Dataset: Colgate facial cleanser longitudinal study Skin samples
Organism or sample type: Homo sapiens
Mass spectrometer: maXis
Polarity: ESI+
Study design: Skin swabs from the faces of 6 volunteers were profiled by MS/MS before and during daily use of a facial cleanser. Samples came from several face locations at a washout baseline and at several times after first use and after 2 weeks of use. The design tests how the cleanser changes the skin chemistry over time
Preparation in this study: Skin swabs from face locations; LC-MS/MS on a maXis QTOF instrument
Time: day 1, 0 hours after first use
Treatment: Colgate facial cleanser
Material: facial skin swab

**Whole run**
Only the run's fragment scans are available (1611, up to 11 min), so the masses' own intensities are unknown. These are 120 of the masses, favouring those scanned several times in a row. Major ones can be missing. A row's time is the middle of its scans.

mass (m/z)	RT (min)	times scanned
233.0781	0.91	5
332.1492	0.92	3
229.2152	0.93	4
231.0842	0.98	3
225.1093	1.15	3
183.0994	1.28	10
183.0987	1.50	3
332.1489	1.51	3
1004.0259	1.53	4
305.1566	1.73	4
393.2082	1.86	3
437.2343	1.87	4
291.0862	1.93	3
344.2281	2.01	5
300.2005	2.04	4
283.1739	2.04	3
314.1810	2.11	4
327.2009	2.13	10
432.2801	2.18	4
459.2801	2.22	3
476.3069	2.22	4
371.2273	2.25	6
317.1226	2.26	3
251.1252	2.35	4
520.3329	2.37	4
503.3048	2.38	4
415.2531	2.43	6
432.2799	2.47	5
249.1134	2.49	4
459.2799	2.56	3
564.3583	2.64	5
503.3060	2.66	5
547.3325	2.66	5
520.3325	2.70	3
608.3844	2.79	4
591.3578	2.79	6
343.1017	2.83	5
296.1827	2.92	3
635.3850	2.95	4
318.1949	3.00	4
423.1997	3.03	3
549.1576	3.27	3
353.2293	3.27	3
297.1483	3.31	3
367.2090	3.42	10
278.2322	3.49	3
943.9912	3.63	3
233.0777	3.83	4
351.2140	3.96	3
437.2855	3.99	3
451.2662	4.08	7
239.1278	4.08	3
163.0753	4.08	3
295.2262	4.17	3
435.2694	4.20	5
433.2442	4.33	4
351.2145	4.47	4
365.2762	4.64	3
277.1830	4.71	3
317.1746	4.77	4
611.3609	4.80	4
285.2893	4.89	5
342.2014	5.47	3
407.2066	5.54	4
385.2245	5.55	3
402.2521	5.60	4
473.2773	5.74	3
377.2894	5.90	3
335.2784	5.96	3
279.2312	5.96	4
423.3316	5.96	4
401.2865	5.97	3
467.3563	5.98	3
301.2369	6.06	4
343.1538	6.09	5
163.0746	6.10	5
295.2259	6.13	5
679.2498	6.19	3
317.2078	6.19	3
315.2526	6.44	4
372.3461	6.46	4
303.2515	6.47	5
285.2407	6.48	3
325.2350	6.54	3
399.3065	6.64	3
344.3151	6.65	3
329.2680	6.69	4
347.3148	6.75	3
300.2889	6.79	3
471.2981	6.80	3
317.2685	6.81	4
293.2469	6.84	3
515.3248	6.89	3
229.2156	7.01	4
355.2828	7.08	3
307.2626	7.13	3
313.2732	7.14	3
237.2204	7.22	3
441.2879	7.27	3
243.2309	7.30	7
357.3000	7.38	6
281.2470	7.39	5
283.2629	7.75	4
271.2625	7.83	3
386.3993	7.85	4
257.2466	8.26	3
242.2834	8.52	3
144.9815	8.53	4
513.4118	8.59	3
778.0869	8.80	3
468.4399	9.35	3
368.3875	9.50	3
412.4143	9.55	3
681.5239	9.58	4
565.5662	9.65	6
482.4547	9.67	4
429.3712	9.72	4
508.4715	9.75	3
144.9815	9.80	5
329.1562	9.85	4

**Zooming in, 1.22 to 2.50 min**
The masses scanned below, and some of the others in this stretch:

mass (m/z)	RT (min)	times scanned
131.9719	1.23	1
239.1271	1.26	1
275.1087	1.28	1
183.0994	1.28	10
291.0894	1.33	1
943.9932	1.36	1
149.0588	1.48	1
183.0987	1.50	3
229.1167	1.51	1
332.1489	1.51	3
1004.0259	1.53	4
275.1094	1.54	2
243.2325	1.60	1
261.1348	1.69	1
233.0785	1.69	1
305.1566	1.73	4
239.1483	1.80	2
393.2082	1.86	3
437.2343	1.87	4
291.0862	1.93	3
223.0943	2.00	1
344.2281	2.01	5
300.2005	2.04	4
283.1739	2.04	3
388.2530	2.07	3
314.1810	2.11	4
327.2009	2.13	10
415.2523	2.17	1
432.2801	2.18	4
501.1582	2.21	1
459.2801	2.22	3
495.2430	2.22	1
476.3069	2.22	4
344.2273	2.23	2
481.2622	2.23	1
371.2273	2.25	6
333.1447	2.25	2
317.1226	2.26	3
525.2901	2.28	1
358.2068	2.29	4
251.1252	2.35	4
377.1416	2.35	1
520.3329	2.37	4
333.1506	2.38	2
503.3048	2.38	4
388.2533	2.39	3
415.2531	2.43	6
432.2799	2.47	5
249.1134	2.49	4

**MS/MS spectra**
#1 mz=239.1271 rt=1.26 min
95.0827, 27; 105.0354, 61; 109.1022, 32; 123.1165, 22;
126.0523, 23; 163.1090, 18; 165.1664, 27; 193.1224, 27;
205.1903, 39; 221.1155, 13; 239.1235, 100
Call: Losses from the precursor: H2O to 221.1155, CH2O2 to 193.1224. By mass alone: 123.1165 C9H15+, 109.1022 C8H13+.

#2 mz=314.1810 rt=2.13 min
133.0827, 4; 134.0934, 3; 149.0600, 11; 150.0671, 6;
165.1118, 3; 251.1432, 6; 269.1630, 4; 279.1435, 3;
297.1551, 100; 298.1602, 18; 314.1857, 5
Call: Likely formula C12H24O8 ([M+NH4]+, ion C12H28NO8+). (p = 0.91).
Peaks:
m/z 149.0600 C9H9O2+
m/z 297.1551 C12H25O8+ loss of NH3

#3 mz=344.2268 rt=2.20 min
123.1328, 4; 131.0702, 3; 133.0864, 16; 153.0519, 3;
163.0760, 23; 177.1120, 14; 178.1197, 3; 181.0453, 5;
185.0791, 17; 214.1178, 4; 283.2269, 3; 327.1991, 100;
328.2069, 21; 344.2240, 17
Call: Likely heptaethylene glycol, OCCOCCOCCOCCOCCOCCOCCO (C14H30O8, [M+NH4]+). (p = 0.77).
Peaks:
m/z 133.0864 C6H13O3+ from *CCOCCOCCO
m/z 163.0760 C10H11O2+
m/z 177.1120 C8H17O4+ from *CCOCCOCCOCCO
m/z 185.0791 C9H13O4+
m/z 327.1991 C14H31O8+ loss of NH3
m/z 344.2240 C14H34NO8+ precursor
Candidates for C14H30O8 [M+NH4]+, with the chance of each:
0.77 heptaethylene glycol, OCCOCCOCCOCCOCCOCCOCCO
0.23 something else

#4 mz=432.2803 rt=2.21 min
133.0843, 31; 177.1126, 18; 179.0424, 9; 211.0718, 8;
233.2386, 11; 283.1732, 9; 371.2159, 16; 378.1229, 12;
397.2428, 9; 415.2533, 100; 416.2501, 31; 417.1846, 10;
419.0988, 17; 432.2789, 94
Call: Best ion formula, uncertain: C18H42NO10+. This ion alone may not settle the call. (p = 0.73).
Peaks:
m/z 177.1126 C8H17O4+
m/z 283.1732 C12H27O7+
m/z 397.2428 C18H37O9+ loss of H2O + NH3
m/z 415.2533 C18H39O10+ loss of NH3
m/z 416.2501 C17H38NO10+ loss of CH4
m/z 432.2789 C18H42NO10+ precursor

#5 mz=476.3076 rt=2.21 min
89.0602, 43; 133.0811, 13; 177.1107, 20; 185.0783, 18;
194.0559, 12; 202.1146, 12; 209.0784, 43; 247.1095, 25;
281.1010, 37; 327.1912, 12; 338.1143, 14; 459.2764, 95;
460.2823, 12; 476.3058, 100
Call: Best ion formula, uncertain: C20H46NO11+. A better scan would help confirm this.

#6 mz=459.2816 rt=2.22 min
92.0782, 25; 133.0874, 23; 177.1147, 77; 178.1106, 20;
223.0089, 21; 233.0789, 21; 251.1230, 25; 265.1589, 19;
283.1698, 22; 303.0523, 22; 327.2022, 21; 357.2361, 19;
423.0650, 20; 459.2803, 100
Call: Best ion formula, uncertain: C20H43O11+. Much of the strong signal is not assigned to this ion.

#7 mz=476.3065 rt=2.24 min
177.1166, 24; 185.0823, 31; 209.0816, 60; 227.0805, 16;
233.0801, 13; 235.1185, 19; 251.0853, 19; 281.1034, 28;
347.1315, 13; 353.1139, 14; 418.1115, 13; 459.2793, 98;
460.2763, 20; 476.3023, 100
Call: Best ion formula, uncertain: C20H46NO11+. A better scan would help confirm this.

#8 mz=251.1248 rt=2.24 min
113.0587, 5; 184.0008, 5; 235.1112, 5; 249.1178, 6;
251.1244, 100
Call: Best ion formula, uncertain: C12H20NaO4+.

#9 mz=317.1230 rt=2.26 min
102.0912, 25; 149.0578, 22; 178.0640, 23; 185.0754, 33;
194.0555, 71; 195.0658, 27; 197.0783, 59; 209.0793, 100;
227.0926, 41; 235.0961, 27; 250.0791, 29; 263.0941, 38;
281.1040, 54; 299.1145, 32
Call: The ion is C14H21O8+. A better scan would help confirm this.

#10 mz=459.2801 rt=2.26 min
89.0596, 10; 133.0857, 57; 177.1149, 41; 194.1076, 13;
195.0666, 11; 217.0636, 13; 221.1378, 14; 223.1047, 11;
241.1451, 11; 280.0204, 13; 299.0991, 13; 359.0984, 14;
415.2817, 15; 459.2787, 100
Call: The ion is C20H43O11+. A better scan would help confirm this.

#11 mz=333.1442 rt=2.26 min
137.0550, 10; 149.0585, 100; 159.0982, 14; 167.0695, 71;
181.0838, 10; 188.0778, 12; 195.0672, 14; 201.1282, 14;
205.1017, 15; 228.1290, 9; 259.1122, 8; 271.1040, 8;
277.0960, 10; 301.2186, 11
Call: Formula candidates: C17H21N2O5+ 0.44.

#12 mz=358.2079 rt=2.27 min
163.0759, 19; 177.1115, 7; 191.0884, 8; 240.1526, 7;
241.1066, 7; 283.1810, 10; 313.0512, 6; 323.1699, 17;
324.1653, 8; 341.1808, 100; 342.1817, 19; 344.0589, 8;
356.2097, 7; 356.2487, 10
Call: Likely formula C15H27N5O5 ([M+H]+, ion C15H28N5O5+). A better scan would help confirm this. (p = 0.77).
Peaks:
m/z 163.0759 C10H11O2+
m/z 177.1115 C8H17O4+
m/z 323.1699 C15H23N4O4+ loss of H2O + NH3
m/z 324.1653 C14H22N5O4+
m/z 341.1808 C15H25N4O5+ loss of NH3
Candidates for C15H27N5O5 [M+H]+, with the chance of each:
0.11 CC(C)=CCN(CC1CCOC1)C(=N[N+](=O)[O-])N(C)CC(N)C(=O)O
0.89 something else

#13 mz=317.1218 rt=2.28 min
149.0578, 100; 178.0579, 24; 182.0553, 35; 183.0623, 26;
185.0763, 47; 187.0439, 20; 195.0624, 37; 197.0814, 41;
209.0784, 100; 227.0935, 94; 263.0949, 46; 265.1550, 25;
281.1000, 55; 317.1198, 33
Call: The ion is C14H21O8+. A better scan would help confirm this. Much of the strong signal is not assigned to this ion.

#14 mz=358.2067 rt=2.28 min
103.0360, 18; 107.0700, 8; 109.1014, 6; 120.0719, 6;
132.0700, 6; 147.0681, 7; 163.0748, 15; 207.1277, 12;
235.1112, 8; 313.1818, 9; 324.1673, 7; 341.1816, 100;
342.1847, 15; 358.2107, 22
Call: Likely formula C15H27N5O5 ([M+H]+, ion C15H28N5O5+). A better scan would help confirm this. (p = 0.77).
Peaks:
m/z 107.0700 C4H11O3+
m/z 109.1014 C8H13+
m/z 163.0748 C10H11O2+
m/z 324.1673 C14H22N5O4+
m/z 341.1816 C15H25N4O5+ loss of NH3
m/z 358.2107 C15H28N5O5+ precursor
Candidates for C15H27N5O5 [M+H]+, with the chance of each:
0.11 CC(C)=CCN(CC1CCOC1)C(=N[N+](=O)[O-])N(C)CC(N)C(=O)O
0.89 something else

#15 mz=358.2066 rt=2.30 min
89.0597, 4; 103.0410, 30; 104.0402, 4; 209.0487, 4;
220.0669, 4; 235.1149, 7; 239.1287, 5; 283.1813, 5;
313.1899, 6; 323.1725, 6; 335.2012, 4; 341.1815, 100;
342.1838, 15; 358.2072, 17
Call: Likely formula C15H27N5O5 ([M+H]+, ion C15H28N5O5+). (p = 0.83).
Peaks:
m/z 89.0597 C4H9O2+
m/z 220.0669 C5H10N5O5+
m/z 323.1725 C15H23N4O4+ loss of H2O + NH3
m/z 341.1815 C15H25N4O5+ loss of NH3
m/z 358.2072 C15H28N5O5+ precursor
Candidates for C15H27N5O5 [M+H]+, with the chance of each:
0.20 CC(C)=CCN(CC1CCOC1)C(=N[N+](=O)[O-])N(C)CC(N)C(=O)O
0.80 something else

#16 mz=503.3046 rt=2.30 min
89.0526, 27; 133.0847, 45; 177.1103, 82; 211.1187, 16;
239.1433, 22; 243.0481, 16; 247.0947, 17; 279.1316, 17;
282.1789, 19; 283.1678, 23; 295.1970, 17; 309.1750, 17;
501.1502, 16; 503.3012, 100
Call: The ion is C22H47O12+. A better scan would help confirm this. Much of the strong signal is not assigned to this ion.

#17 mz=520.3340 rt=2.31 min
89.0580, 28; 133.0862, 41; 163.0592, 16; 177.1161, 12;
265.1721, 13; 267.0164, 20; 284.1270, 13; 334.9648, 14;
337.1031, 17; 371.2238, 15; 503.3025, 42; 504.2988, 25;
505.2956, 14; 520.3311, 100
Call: Best ion formula, uncertain: C22H50NO12+.

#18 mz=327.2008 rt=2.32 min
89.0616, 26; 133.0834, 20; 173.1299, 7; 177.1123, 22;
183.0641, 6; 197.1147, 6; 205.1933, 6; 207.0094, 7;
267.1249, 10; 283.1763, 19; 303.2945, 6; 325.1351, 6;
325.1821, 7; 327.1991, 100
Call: Best ion formula, uncertain: C14H31O8+.

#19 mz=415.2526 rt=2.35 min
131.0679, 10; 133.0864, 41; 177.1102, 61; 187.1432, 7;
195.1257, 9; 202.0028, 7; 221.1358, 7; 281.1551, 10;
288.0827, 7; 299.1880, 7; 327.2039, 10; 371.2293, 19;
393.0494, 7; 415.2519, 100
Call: The ion is C18H39O10+. A better scan would help confirm this.

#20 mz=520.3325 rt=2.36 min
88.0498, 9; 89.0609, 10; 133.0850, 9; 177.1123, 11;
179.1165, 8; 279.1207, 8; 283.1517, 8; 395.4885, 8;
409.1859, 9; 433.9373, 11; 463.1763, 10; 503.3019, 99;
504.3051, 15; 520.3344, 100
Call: Likely undecaethylene glycol, OCCOCCOCCOCCOCCOCCOCCOCCOCCOCCOCCO (C22H46O12, [M+NH4]+). A better scan would help confirm this. (p = 0.78).
Peaks:
m/z 133.0850 C6H13O3+ from *CCOCCOCCO
m/z 177.1123 C8H17O4+ from *CCOCCOCCOCCO
m/z 279.1207 C15H19O5+
m/z 283.1517 C15H23O5+
m/z 503.3019 C22H47O12+ loss of NH3
m/z 520.3344 C22H50NO12+ precursor
Candidates for C22H46O12 [M+NH4]+, with the chance of each:
0.78 undecaethylene glycol, OCCOCCOCCOCCOCCOCCOCCOCCOCCOCCOCCO
0.22 something else

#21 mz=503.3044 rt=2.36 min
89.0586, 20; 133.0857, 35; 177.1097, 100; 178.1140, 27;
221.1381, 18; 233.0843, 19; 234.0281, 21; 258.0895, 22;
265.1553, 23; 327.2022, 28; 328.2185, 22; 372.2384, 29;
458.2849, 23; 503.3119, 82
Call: Comes out with scan 20, and together they fit one molecule, C22H46O12, as [M+NH4]+ there and [M+H]+ here. From this scan alone: Losses from the precursor: CH3NO to 458.2849. By mass alone: 89.0586 C4H9O2+. Commonly read as 89.0586 (polyethylene glycol unit), though other structures fit.

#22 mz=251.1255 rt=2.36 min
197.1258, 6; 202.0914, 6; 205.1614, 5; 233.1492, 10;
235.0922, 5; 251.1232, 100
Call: Best ion formula, uncertain: C12H20NaO4+. A better scan would help confirm this.

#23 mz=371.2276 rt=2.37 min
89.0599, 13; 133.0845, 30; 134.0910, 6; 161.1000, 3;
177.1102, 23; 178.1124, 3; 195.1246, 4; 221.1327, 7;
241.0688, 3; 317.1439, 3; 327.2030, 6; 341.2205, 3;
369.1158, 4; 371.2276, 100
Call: The ion is C16H35O9+. A better scan would help confirm this.

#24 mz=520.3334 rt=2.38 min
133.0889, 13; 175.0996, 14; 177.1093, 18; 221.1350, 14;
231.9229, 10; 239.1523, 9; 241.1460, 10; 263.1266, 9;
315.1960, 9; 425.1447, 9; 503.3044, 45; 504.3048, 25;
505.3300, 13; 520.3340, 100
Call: Best ion formula, uncertain: C22H50NO12+.

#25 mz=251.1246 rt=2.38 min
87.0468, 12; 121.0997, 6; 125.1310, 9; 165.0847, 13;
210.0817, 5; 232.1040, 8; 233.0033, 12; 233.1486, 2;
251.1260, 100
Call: Best ion formula, uncertain: C12H20NaO4+. A better scan would help confirm this.

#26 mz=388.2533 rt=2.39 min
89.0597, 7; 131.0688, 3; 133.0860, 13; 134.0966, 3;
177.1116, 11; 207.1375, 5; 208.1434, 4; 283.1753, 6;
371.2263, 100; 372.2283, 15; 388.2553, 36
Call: Likely Octaethylene glycol, OCCOCCOCCOCCOCCOCCOCCOCCO (C16H34O9, [M+NH4]+). (p = 0.86). Class: Organooxygen compounds.
Peaks:
m/z 89.0597 C4H9O2+ from *CCOCCO
m/z 133.0860 C6H13O3+ from *CCOCCOCCO
m/z 177.1116 C8H17O4+ from *CCOCCOCCOCCO
m/z 207.1375 C13H19O2+
m/z 283.1753 C12H27O7+ from *OCCOCCOCCOCCOCCOCCO
m/z 371.2263 C16H35O9+ loss of NH3
m/z 388.2553 C16H38NO9+ precursor
Candidates for C16H34O9 [M+NH4]+, with the chance of each:
0.86 Octaethylene glycol, OCCOCCOCCOCCOCCOCCOCCOCCO
0.14 something else

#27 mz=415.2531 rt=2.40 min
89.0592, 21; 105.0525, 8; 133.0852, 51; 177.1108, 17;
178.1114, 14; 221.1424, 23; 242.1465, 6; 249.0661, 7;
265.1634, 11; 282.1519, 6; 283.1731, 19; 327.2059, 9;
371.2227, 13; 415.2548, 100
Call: Likely Nonaethylene glycol, OCCOCCOCCOCCOCCOCCOCCOCCOCCO (C18H38O10, [M+H]+). A better scan would help confirm this. (p = 0.76).
Peaks:
m/z 89.0592 C4H9O2+ from *CCOCCO
m/z 133.0852 C6H13O3+ from *CCOCCOCCO
m/z 177.1108 C8H17O4+ from *CCOCCOCCOCCO
m/z 265.1634 C12H25O6+ from *CCOCCOCCOCCOCCOCCO
m/z 283.1731 C12H27O7+ from *OCCOCCOCCOCCOCCOCCO
m/z 415.2548 C18H39O10+ precursor
Candidates for C18H38O10 [M+H]+, with the chance of each:
0.76 Nonaethylene glycol, OCCOCCOCCOCCOCCOCCOCCOCCOCCO
0.05 OCCOCCOCCOCC(COCCO)COCCOCCOCCO
0.04 OCCOCCOCCOCCOCCOCC(O)CCC(CO)(CO)CO
0.15 something else

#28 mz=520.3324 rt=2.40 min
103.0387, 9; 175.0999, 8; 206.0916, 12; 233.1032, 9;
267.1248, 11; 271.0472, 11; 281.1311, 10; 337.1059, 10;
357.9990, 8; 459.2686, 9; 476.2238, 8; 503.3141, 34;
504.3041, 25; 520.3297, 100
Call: Best ion formula, uncertain: C22H50NO12+. A better scan would help confirm this.

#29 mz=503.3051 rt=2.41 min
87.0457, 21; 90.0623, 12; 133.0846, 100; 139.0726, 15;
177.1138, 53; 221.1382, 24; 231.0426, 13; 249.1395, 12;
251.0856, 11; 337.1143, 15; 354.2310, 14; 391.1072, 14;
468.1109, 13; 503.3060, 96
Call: Appears at about the same time as scan 20, and the two masses fit one molecule, C22H46O12, as [M+NH4]+ there and [M+H]+ here. Likely undecaethylene glycol, OCCOCCOCCOCCOCCOCCOCCOCCOCCOCCOCCO (C22H46O12, [M+H]+).

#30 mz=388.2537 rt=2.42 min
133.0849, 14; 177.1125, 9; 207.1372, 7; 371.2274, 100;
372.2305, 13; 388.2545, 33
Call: Likely Octaethylene glycol, OCCOCCOCCOCCOCCOCCOCCOCCO (C16H34O9, [M+NH4]+). (p = 0.89). Class: Organooxygen compounds.
Peaks:
m/z 133.0849 C6H13O3+ from *CCOCCOCCO
m/z 177.1125 C8H17O4+ from *CCOCCOCCOCCO
m/z 207.1372 C13H19O2+
m/z 371.2274 C16H35O9+ loss of NH3
m/z 388.2545 C16H38NO9+ precursor
Candidates for C16H34O9 [M+NH4]+, with the chance of each:
0.89 Octaethylene glycol, OCCOCCOCCOCCOCCOCCOCCOCCO
0.11 something else

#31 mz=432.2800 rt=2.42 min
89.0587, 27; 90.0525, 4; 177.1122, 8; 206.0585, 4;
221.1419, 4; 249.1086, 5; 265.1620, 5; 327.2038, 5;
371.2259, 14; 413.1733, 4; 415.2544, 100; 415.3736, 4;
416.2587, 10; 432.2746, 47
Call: Appears at about the same time as scan 27, and the two masses fit one molecule, C18H38O10, as [M+H]+ there and [M+NH4]+ here. Likely Nonaethylene glycol, OCCOCCOCCOCCOCCOCCOCCOCCOCCO (C18H38O10, [M+NH4]+). (p = 0.81). Class: Organooxygen compounds.
Peaks:
m/z 89.0587 C4H9O2+ from *CCOCCO
m/z 177.1122 C8H17O4+ from *CCOCCOCCOCCO
m/z 371.2259 C16H35O9+ from *OCCOCCOCCOCCOCCOCCOCCOCCO
m/z 415.2544 C18H39O10+ loss of NH3
m/z 432.2746 C18H42NO10+ precursor
Candidates for C18H38O10 [M+NH4]+, with the chance of each:
0.81 Nonaethylene glycol, OCCOCCOCCOCCOCCOCCOCCOCCOCCO
0.19 something else

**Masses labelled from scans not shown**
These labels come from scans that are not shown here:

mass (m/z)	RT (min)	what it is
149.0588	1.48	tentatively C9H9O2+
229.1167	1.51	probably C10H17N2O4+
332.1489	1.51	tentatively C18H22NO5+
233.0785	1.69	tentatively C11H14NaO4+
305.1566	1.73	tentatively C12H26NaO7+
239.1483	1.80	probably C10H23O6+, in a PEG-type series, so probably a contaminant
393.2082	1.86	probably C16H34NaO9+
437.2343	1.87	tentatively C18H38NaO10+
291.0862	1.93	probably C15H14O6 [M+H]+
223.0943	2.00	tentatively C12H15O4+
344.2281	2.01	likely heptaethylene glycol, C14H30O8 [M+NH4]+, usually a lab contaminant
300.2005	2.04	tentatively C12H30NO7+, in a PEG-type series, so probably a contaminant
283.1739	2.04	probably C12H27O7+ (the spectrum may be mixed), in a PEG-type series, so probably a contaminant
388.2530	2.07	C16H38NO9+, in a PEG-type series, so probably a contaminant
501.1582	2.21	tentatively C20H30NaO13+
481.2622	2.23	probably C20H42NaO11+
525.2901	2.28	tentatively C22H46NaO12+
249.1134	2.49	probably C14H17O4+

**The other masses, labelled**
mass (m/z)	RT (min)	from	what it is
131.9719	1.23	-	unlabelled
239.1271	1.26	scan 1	unlabelled
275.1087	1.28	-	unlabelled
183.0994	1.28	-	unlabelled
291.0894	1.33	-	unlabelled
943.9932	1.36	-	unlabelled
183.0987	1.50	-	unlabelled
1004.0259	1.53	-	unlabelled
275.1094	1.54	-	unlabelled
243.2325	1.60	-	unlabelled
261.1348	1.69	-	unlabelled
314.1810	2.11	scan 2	probably C12H24O8 [M+NH4]+
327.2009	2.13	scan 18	tentatively C14H31O8+, in a PEG-type series, so probably a contaminant
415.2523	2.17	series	probably an ethoxylated polymer, one of a series with steps of C2H4O
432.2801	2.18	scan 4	tentatively C18H42NO10+, in a PEG-type series, so probably a contaminant
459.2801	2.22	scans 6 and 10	tentatively C20H43O11+ (the spectrum may be mixed), in a PEG-type series, so probably a contaminant
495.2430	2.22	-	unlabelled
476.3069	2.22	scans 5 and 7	tentatively C20H46NO11+, in a PEG-type series, so probably a contaminant
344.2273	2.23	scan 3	likely heptaethylene glycol, C14H30O8 [M+NH4]+, usually a lab contaminant
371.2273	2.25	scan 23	probably C16H35O9+, in a PEG-type series, so probably a contaminant
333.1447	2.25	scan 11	unlabelled
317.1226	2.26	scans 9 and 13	probably C14H21O8+
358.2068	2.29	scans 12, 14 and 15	probably C15H27N5O5 [M+H]+
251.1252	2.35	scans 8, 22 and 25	tentatively C12H20NaO4+
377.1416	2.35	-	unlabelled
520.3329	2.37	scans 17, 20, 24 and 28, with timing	probably [M+NH4]+ of the molecule that gives 503.3048 (likely undecaethylene glycol), usually a lab contaminant
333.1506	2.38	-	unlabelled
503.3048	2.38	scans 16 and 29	likely undecaethylene glycol, C22H46O12 [M+H]+, usually a lab contaminant
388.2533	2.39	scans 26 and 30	likely Octaethylene glycol, C16H34O9 [M+NH4]+, usually a lab contaminant
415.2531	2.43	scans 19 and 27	likely Nonaethylene glycol, C18H38O10 [M+H]+, usually a lab contaminant
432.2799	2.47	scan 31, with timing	probably [M+NH4]+ of the molecule that gives 415.2531 (likely Nonaethylene glycol), usually a lab contaminant

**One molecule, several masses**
- At 2.38 min, 2 masses probably come from one molecule, likely undecaethylene glycol (C22H46O12), usually a lab contaminant: 503.3048 [M+H]+ and 520.3329 [M+NH4]+.
- At 2.43 min, 2 masses probably come from one molecule, likely Nonaethylene glycol (C18H38O10), usually a lab contaminant: 415.2531 [M+H]+ and 432.2799 [M+NH4]+.